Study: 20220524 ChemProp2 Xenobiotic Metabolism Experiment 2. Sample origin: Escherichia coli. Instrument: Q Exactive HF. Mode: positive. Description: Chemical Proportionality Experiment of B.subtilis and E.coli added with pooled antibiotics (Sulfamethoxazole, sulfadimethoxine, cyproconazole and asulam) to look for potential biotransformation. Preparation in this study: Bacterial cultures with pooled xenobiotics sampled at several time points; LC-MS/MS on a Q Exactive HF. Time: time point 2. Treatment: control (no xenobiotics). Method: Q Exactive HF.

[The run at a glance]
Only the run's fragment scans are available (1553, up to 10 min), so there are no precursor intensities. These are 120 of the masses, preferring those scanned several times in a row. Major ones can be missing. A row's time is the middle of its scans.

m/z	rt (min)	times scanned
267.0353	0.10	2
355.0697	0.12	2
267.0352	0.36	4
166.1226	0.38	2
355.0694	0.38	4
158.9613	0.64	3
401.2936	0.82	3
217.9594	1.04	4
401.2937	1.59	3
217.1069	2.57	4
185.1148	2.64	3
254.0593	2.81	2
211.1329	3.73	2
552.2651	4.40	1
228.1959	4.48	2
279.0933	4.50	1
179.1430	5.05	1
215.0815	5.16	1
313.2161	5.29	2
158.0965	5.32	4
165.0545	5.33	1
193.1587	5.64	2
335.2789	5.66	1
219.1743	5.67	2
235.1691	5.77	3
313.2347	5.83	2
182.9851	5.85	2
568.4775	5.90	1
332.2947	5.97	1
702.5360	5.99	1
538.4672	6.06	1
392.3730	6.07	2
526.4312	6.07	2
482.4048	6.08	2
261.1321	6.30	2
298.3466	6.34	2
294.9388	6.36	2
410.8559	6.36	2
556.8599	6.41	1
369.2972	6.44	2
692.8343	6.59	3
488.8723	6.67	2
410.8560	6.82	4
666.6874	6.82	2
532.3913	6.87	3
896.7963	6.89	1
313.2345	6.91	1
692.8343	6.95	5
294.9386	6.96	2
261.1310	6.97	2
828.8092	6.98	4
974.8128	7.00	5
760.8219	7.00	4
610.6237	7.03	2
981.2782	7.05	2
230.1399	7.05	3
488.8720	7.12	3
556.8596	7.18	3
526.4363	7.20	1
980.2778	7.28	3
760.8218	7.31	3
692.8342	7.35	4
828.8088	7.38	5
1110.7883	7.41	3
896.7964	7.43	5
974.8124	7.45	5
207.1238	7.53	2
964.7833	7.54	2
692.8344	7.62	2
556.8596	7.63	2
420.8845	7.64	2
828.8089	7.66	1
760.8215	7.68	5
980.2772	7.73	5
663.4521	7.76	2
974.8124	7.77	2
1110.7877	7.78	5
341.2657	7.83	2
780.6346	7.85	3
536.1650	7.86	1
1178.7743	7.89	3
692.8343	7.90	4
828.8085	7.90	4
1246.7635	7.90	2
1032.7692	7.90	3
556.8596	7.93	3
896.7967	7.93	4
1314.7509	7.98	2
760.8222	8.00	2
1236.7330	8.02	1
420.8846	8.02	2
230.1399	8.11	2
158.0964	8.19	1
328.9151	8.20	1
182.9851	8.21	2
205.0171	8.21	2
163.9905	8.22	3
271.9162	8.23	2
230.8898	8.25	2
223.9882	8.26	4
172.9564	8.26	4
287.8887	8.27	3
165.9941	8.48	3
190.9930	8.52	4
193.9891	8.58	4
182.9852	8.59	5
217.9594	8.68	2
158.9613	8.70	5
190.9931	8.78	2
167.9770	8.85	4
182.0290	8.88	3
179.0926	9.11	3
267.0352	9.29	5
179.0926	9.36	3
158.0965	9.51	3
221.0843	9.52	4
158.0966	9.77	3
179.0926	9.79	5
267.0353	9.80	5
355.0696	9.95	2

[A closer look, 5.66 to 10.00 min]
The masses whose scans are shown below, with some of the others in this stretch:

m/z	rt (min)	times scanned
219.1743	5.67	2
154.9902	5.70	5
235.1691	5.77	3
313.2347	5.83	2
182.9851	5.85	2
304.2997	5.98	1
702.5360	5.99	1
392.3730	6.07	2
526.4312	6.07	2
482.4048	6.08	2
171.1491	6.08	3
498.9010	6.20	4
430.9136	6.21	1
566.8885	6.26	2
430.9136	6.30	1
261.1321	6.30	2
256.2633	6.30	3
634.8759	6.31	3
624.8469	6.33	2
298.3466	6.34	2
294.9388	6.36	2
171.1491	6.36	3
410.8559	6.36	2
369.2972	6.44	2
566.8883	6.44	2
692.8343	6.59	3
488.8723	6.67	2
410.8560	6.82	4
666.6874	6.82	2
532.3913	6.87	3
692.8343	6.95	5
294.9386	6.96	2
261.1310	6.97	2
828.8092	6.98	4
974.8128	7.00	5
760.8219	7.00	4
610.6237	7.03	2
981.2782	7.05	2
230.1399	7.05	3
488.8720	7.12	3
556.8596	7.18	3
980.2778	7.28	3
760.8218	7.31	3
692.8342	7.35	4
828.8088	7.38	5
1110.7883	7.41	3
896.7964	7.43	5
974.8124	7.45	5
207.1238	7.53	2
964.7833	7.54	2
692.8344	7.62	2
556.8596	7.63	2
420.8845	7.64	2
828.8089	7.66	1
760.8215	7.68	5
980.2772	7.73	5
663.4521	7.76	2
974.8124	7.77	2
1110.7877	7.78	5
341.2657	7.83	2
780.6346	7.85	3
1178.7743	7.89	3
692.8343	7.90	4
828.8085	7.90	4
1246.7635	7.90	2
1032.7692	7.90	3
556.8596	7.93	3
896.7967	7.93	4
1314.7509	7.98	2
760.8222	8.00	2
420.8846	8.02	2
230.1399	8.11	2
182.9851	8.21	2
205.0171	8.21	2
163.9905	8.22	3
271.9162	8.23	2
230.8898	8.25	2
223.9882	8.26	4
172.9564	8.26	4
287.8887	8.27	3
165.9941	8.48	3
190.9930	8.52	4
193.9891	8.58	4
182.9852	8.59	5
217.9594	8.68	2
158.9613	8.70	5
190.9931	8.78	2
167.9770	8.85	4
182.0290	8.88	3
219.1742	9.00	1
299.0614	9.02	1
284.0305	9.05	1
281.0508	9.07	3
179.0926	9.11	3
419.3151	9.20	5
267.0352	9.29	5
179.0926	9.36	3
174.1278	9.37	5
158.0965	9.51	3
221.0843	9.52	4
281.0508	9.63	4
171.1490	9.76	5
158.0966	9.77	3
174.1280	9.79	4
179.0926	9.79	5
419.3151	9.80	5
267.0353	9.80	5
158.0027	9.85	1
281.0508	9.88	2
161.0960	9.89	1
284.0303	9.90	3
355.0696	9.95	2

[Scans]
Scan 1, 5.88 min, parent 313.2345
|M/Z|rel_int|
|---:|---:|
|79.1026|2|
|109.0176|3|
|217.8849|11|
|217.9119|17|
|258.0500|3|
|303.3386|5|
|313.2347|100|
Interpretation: The ion is C16H34NaO4+. This ion alone may not settle the call.

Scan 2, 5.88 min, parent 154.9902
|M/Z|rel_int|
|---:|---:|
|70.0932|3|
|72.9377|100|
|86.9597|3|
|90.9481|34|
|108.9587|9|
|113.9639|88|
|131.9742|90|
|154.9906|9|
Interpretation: Likely inorganic or metal-containing ion.

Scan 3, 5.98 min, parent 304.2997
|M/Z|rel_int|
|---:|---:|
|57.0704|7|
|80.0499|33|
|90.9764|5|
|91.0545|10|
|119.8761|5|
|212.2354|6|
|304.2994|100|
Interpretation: [M]+ of C21H38N; a weak lead is Benzododecinium, CCCCCCCCCCCC[N+](C)(C)Cc1ccccc1 or something close to it.
Assigned peaks: 57.0704: C4H9+; 80.0499: C5H6N+; 91.0545: C7H7+; 304.2994: C21H38N+ (precursor)

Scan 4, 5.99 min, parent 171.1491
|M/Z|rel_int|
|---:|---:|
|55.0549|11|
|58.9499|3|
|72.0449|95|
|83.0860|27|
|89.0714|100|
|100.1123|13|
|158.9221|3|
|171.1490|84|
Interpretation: C9H19N2O+; most likely C9H18N2O as [M+H]+. No structure assigned.
Possible structures for C9H18N2O [M+H]+ (probability): 3-Cyclohexyl-1,1-dimethylurea, CN(C)C(=O)NC1CCCCC1: 28%; other: 72%
Assigned peaks: 55.0549: C4H7+; 72.0449: C3H6NO+; 83.0860: C6H11+; 89.0714: C3H9N2O+; 100.1123: C6H14N+; 171.1490: C9H19N2O+ (precursor)

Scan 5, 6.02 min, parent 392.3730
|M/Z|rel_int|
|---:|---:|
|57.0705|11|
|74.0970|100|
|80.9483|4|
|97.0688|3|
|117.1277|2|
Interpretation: Ion formula probably C22H50NO4+. A better scan would help confirm this.
Assigned peaks: 57.0705: C4H9+

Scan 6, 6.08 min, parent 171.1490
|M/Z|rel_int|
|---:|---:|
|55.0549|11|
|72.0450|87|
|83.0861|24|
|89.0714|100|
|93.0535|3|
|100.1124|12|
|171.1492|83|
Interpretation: C9H19N2O+; most likely C9H18N2O as [M+H]+. No structure assigned.
Possible structures for C9H18N2O [M+H]+ (probability): 3-Cyclohexyl-1,1-dimethylurea, CN(C)C(=O)NC1CCCCC1: 28%; other: 72%
Assigned peaks: 55.0549: C4H7+; 72.0450: C3H6NO+; 83.0861: C6H11+; 89.0714: C3H9N2O+; 100.1124: C6H14N+; 171.1492: C9H19N2O+ (precursor)

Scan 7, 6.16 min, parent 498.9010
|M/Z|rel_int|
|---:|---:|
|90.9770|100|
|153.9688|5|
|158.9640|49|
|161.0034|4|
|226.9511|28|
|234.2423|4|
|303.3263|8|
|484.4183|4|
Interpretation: Likely salt cluster ion.

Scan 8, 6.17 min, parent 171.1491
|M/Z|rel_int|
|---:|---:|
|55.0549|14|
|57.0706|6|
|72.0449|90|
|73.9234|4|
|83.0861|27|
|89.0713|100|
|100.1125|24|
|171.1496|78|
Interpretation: C9H19N2O+; most likely C9H18N2O as [M+H]+. No structure assigned.
Possible structures for C9H18N2O [M+H]+ (probability): 3-Cyclohexyl-1,1-dimethylurea, CN(C)C(=O)NC1CCCCC1: 28%; other: 72%
Assigned peaks: 55.0549: C4H7+; 57.0706: C4H9+; 72.0449: C3H6NO+; 83.0861: C6H11+; 89.0713: C3H9N2O+; 100.1125: C6H14N+; 171.1496: C9H19N2O+ (precursor)

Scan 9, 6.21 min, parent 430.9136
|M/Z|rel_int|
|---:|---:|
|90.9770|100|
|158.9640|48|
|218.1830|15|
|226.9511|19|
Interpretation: Likely salt cluster ion.

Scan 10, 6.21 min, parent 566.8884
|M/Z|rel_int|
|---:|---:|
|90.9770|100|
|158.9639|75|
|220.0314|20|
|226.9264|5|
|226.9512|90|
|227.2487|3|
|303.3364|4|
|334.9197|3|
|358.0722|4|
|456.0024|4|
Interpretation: Likely salt cluster ion.

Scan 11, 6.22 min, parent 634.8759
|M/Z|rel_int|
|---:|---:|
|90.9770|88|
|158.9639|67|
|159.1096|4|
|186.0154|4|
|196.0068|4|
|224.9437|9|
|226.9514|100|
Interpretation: Likely salt cluster ion.

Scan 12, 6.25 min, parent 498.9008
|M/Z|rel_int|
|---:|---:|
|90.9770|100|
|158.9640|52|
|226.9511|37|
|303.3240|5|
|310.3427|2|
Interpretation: Likely salt cluster ion.

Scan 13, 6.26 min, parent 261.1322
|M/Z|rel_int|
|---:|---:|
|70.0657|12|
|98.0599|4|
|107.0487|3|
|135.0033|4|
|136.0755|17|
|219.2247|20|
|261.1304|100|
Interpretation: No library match. Formula: undetermined. Low-mass fragments fit 136.0755 C8H10NO+, 107.0487 C7H7O+, 98.0599 C5H8NO+. Often a marker: 136.0755 (tyrosine immonium); isomers are possible.

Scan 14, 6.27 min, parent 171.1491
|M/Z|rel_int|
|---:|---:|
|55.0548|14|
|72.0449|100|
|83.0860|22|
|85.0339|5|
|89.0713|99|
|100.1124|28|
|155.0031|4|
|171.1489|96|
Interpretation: C9H19N2O+; most likely C9H18N2O as [M+H]+. No structure assigned.
Possible structures for C9H18N2O [M+H]+ (probability): 3-Cyclohexyl-1,1-dimethylurea, CN(C)C(=O)NC1CCCCC1: 28%; other: 72%
Assigned peaks: 55.0548: C4H7+; 72.0449: C3H6NO+; 83.0860: C6H11+; 89.0713: C3H9N2O+; 100.1124: C6H14N+; 171.1489: C9H19N2O+ (precursor)

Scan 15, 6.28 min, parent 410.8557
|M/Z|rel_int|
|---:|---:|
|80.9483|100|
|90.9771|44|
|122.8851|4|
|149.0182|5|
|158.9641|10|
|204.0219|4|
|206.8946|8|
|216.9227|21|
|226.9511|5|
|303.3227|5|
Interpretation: Likely inorganic or metal-containing ion.

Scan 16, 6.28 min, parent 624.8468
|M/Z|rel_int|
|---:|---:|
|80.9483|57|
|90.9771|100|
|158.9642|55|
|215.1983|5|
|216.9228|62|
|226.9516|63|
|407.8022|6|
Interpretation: Likely inorganic or metal-containing ion.

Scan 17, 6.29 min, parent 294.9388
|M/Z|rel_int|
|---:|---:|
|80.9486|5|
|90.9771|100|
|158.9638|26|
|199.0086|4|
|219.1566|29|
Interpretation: Likely salt cluster ion.

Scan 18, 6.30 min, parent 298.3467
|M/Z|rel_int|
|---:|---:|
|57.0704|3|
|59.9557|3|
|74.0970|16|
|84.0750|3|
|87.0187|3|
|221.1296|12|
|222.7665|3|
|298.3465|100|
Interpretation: The ion is C20H44N+.

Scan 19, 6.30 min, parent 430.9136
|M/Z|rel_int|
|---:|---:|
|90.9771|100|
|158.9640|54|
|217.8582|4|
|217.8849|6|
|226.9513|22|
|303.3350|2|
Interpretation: Likely salt cluster ion.

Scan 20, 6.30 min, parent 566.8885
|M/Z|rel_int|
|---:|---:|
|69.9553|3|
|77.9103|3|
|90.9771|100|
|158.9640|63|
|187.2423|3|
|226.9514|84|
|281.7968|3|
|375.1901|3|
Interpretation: Likely salt cluster ion.

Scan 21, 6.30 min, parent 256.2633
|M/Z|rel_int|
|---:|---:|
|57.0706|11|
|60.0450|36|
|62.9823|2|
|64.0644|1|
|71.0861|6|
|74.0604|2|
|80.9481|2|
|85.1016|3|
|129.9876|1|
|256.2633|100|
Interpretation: [M+H]+ of C16H33NO; probably N-tetradecylacetamide, CCCCCCCCCCCCCCNC(C)=O or a near isomer.
Assigned peaks: 57.0706: C4H9+; 60.0450: C2H6NO+; 71.0861: C5H11+; 74.0604: C3H8NO+; 85.1016: C6H13+; 256.2633: C16H34NO+ (precursor)

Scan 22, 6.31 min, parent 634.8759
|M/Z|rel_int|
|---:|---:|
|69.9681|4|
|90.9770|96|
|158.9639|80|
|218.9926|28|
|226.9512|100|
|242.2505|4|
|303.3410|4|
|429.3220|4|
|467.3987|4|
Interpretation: Likely salt cluster ion.

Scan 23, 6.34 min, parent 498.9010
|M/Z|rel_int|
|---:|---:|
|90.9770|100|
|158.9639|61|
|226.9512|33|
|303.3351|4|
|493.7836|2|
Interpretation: Likely salt cluster ion.

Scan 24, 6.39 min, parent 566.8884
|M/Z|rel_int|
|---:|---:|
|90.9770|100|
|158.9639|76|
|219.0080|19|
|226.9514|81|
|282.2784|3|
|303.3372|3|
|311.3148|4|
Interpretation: Likely salt cluster ion.

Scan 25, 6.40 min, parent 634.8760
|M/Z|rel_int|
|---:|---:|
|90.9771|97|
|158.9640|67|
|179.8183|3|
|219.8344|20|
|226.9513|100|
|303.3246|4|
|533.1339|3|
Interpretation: Likely salt cluster ion.

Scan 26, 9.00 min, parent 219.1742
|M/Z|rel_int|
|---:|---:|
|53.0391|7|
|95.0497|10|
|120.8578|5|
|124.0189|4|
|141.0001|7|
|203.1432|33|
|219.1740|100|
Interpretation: C15H23O+; most likely C15H22O as [M+H]+. No structure assigned.
Assigned peaks: 53.0391: C4H5+; 95.0497: C6H7O+; 203.1432: C14H19O+; 219.1740: C15H23O+ (precursor)

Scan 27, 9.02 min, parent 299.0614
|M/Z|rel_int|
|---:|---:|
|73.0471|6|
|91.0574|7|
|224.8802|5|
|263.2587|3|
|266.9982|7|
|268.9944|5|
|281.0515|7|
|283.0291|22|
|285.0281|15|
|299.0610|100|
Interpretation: Likely metal adduct ion.

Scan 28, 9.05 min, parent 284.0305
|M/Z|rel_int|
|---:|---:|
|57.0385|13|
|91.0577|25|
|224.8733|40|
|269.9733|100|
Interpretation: Likely inorganic or metal-containing ion.

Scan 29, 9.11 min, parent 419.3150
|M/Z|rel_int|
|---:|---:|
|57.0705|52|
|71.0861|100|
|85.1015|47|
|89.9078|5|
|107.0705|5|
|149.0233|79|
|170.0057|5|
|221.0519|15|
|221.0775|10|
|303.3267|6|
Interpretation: C26H43O4+; most likely C26H42O4 as [M+H]+. No structure assigned. Class: Benzene and substituted derivatives.
Assigned peaks: 57.0705: C4H9+; 71.0861: C5H11+; 85.1015: C6H13+; 107.0705: C4H11O3+; 149.0233: C8H5O3+

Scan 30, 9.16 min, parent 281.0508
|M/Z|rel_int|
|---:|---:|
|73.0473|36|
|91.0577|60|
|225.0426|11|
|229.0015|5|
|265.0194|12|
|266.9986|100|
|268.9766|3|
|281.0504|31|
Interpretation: Likely siloxane background ion.

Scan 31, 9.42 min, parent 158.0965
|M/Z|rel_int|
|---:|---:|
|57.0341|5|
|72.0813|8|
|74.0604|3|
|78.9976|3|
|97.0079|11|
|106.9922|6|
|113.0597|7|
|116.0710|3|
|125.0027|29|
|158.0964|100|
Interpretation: The ion is C11H12N+. May be an in-source fragment.

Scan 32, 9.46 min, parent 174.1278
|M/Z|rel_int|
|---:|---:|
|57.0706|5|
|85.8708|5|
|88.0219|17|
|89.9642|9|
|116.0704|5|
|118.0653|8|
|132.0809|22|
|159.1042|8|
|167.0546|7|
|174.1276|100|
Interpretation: [M+H]+ of C12H15N; best candidate, uncertain: 2,2,4-Trimethyl-1,2-dihydroquinoline, CC1=CC(C)(C)Nc2ccccc21.
Possible structures for C12H15N [M+H]+ (probability): 2,2,4-Trimethyl-1,2-dihydroquinoline, CC1=CC(C)(C)Nc2ccccc21: 53%; other: 47%
Assigned peaks: 57.0706: C4H9+; 118.0653: C8H8N+; 132.0809: C9H10N+; 159.1042: C11H13N+•; 174.1276: C12H16N+ (precursor)

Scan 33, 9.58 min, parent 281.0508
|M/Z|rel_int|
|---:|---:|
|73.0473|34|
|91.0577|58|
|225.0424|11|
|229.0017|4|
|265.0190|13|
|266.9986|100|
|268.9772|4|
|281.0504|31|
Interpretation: Likely siloxane background ion.

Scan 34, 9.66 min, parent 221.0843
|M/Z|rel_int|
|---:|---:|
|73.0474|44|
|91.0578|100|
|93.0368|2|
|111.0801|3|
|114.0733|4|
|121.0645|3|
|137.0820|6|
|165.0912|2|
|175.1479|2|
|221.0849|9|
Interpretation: Likely metal adduct ion. A better scan would help confirm this.

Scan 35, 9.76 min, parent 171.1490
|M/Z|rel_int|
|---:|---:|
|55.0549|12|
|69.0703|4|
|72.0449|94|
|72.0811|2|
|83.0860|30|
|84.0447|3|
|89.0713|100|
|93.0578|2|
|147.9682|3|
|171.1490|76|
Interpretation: C9H19N2O+; most likely C9H18N2O as [M+H]+. No structure assigned.
Possible structures for C9H18N2O [M+H]+ (probability): 3-Cyclohexyl-1,1-dimethylurea, CN(C)C(=O)NC1CCCCC1: 28%; other: 72%
Assigned peaks: 55.0549: C4H7+; 72.0449: C3H6NO+; 83.0860: C6H11+; 89.0713: C3H9N2O+; 171.1490: C9H19N2O+ (precursor)

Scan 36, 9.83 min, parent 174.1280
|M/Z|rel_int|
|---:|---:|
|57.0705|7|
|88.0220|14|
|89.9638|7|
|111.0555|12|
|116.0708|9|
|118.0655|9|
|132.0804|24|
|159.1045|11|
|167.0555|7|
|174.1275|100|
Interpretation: The ion is C12H16N+. A better scan would help confirm this.

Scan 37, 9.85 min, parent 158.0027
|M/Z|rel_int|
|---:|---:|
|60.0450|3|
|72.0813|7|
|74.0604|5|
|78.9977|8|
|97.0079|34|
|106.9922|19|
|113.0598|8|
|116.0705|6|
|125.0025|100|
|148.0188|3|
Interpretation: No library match. Formula: undetermined.

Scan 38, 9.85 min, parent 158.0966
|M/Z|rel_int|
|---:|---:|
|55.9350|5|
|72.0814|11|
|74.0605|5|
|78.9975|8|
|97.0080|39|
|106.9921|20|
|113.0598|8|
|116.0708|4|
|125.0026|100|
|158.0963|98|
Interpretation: The ion is C11H12N+. May be an in-source fragment. Much of the strong signal is not assigned to this ion.

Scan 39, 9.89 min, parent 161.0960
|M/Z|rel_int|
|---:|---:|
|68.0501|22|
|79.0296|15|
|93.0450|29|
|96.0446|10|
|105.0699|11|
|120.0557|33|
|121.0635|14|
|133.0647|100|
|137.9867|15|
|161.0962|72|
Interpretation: Ion formula probably C11H13O+.

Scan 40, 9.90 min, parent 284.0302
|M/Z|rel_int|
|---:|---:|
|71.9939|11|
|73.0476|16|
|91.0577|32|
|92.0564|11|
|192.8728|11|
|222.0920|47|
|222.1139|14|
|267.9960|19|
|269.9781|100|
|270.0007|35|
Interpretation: Likely inorganic or metal-containing ion. A better scan would help confirm this.

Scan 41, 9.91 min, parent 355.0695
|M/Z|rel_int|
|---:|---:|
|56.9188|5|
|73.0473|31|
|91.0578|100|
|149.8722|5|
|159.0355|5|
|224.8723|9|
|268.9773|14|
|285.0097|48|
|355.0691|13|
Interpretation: Likely siloxane background ion.

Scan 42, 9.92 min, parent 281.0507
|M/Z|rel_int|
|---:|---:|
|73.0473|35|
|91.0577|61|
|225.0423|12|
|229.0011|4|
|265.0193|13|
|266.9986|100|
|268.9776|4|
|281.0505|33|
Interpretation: Likely siloxane background ion.

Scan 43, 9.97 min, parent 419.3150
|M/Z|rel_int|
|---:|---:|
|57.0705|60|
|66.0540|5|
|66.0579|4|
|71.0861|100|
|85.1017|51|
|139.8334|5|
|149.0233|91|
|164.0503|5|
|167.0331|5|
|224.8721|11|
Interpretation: C26H43O4+; most likely C26H42O4 as [M+H]+. No structure assigned. Class: Benzene and substituted derivatives.
Assigned peaks: 57.0705: C4H9+; 71.0861: C5H11+; 85.1017: C6H13+; 149.0233: C8H5O3+; 167.0331: C8H7O4+

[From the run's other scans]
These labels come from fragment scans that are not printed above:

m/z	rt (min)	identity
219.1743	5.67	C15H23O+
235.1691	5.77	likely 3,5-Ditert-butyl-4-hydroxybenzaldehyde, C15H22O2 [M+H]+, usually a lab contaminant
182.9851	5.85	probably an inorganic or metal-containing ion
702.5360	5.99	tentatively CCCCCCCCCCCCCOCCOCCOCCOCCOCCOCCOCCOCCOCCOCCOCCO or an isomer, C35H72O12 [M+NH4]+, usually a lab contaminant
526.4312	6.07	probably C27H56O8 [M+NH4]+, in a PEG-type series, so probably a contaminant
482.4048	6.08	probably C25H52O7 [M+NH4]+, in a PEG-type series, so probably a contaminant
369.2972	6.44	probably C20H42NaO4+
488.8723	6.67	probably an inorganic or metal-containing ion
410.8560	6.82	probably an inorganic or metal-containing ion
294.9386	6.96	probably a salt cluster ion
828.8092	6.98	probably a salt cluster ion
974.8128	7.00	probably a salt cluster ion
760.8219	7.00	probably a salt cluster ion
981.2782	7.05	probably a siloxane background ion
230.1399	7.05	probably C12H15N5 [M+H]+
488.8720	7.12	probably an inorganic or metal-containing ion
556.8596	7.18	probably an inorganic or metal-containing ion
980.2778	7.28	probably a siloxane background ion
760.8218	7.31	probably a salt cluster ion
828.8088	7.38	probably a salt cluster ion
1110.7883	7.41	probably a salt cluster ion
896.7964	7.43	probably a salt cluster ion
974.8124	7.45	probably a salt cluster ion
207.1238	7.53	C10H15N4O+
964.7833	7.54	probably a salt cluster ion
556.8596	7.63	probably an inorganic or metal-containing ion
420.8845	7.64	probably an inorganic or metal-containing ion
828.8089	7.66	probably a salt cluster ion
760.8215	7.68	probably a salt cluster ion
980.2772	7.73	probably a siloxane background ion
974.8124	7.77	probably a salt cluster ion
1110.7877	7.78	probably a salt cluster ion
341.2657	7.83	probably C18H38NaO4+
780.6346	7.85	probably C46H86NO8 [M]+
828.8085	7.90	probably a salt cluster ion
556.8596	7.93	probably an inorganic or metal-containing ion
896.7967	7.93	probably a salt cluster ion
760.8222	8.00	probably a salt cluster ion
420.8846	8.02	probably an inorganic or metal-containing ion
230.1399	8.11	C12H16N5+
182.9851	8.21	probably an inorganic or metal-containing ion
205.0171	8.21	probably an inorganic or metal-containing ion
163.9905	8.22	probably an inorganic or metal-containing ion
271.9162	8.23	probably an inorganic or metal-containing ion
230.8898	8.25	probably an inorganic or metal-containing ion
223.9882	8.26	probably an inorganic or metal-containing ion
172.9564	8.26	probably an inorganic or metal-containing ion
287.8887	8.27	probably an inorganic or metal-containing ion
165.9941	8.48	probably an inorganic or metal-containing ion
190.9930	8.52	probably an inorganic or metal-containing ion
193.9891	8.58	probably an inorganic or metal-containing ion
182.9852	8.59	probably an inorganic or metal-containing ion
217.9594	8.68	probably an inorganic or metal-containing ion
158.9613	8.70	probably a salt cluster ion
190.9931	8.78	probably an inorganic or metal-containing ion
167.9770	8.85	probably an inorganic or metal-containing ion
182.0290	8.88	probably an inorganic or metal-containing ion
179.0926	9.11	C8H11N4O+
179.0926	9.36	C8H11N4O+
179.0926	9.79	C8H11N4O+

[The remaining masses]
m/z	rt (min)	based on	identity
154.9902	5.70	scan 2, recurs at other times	probably an inorganic or metal-containing ion (perhaps background, or a peak's tail)
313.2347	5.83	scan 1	probably C16H34NaO4+
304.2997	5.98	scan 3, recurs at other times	tentatively Benzododecinium or an isomer, C21H38N [M]+, usually a lab contaminant (perhaps background, or a peak's tail)
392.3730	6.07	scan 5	tentatively C22H50NO4+
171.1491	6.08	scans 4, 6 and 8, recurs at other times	probably C9H18N2O [M+H]+ (perhaps background, or a peak's tail)
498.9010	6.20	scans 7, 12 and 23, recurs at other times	probably a salt cluster ion (perhaps background, or a peak's tail)
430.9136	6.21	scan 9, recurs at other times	probably a salt cluster ion (perhaps background, or a peak's tail)
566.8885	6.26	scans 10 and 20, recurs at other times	probably a salt cluster ion (perhaps background, or a peak's tail)
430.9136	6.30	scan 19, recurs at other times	probably a salt cluster ion (perhaps background, or a peak's tail)
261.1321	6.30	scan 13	unassigned
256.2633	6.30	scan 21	likely N-tetradecylacetamide or an isomer, C16H33NO [M+H]+, usually a lab contaminant
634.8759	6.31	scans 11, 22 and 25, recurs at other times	probably a salt cluster ion (perhaps background, or a peak's tail)
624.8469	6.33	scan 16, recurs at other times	probably an inorganic or metal-containing ion (perhaps background, or a peak's tail)
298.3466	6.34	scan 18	probably C20H44N+
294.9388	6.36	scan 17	probably a salt cluster ion
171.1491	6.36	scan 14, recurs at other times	probably C9H18N2O [M+H]+ (perhaps background, or a peak's tail)
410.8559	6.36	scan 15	probably an inorganic or metal-containing ion
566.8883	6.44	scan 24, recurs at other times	probably a salt cluster ion (perhaps background, or a peak's tail)
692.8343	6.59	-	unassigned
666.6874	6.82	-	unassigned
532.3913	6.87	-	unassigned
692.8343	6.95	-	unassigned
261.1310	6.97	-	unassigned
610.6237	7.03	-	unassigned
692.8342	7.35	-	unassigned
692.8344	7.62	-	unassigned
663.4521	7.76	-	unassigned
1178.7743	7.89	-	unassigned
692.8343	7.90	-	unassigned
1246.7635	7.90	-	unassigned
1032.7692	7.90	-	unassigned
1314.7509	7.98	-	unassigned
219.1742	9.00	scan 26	probably C15H22O [M+H]+
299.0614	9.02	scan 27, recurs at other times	probably a metal adduct ion (perhaps background, or a peak's tail)
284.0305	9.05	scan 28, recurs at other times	probably an inorganic or metal-containing ion (perhaps background, or a peak's tail)
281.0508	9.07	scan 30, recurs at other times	probably a siloxane background ion (perhaps background, or a peak's tail)
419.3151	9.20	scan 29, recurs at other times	probably C26H42O4 [M+H]+ (perhaps background, or a peak's tail)
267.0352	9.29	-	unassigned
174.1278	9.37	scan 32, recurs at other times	tentatively 2,2,4-Trimethyl-1,2-dihydroquinoline, C12H15N [M+H]+, usually a lab contaminant (perhaps background, or a peak's tail)
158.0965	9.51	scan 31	probably C11H12N+
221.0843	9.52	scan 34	probably a metal adduct ion
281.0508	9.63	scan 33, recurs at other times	probably a siloxane background ion (perhaps background, or a peak's tail)
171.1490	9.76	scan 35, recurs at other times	probably C9H18N2O [M+H]+ (perhaps background, or a peak's tail)
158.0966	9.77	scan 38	probably C11H12N+ (the spectrum may be mixed)
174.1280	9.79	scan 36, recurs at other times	probably C12H16N+ (perhaps background, or a peak's tail)
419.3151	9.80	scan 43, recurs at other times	probably C26H42O4 [M+H]+ (perhaps background, or a peak's tail)
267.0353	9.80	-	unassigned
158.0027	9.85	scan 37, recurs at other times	unassigned (perhaps background, or a peak's tail)
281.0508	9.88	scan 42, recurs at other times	probably a siloxane background ion (perhaps background, or a peak's tail)
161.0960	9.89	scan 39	tentatively C11H13O+
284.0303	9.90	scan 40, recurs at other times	probably an inorganic or metal-containing ion (perhaps background, or a peak's tail)
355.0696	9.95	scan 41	probably a siloxane background ion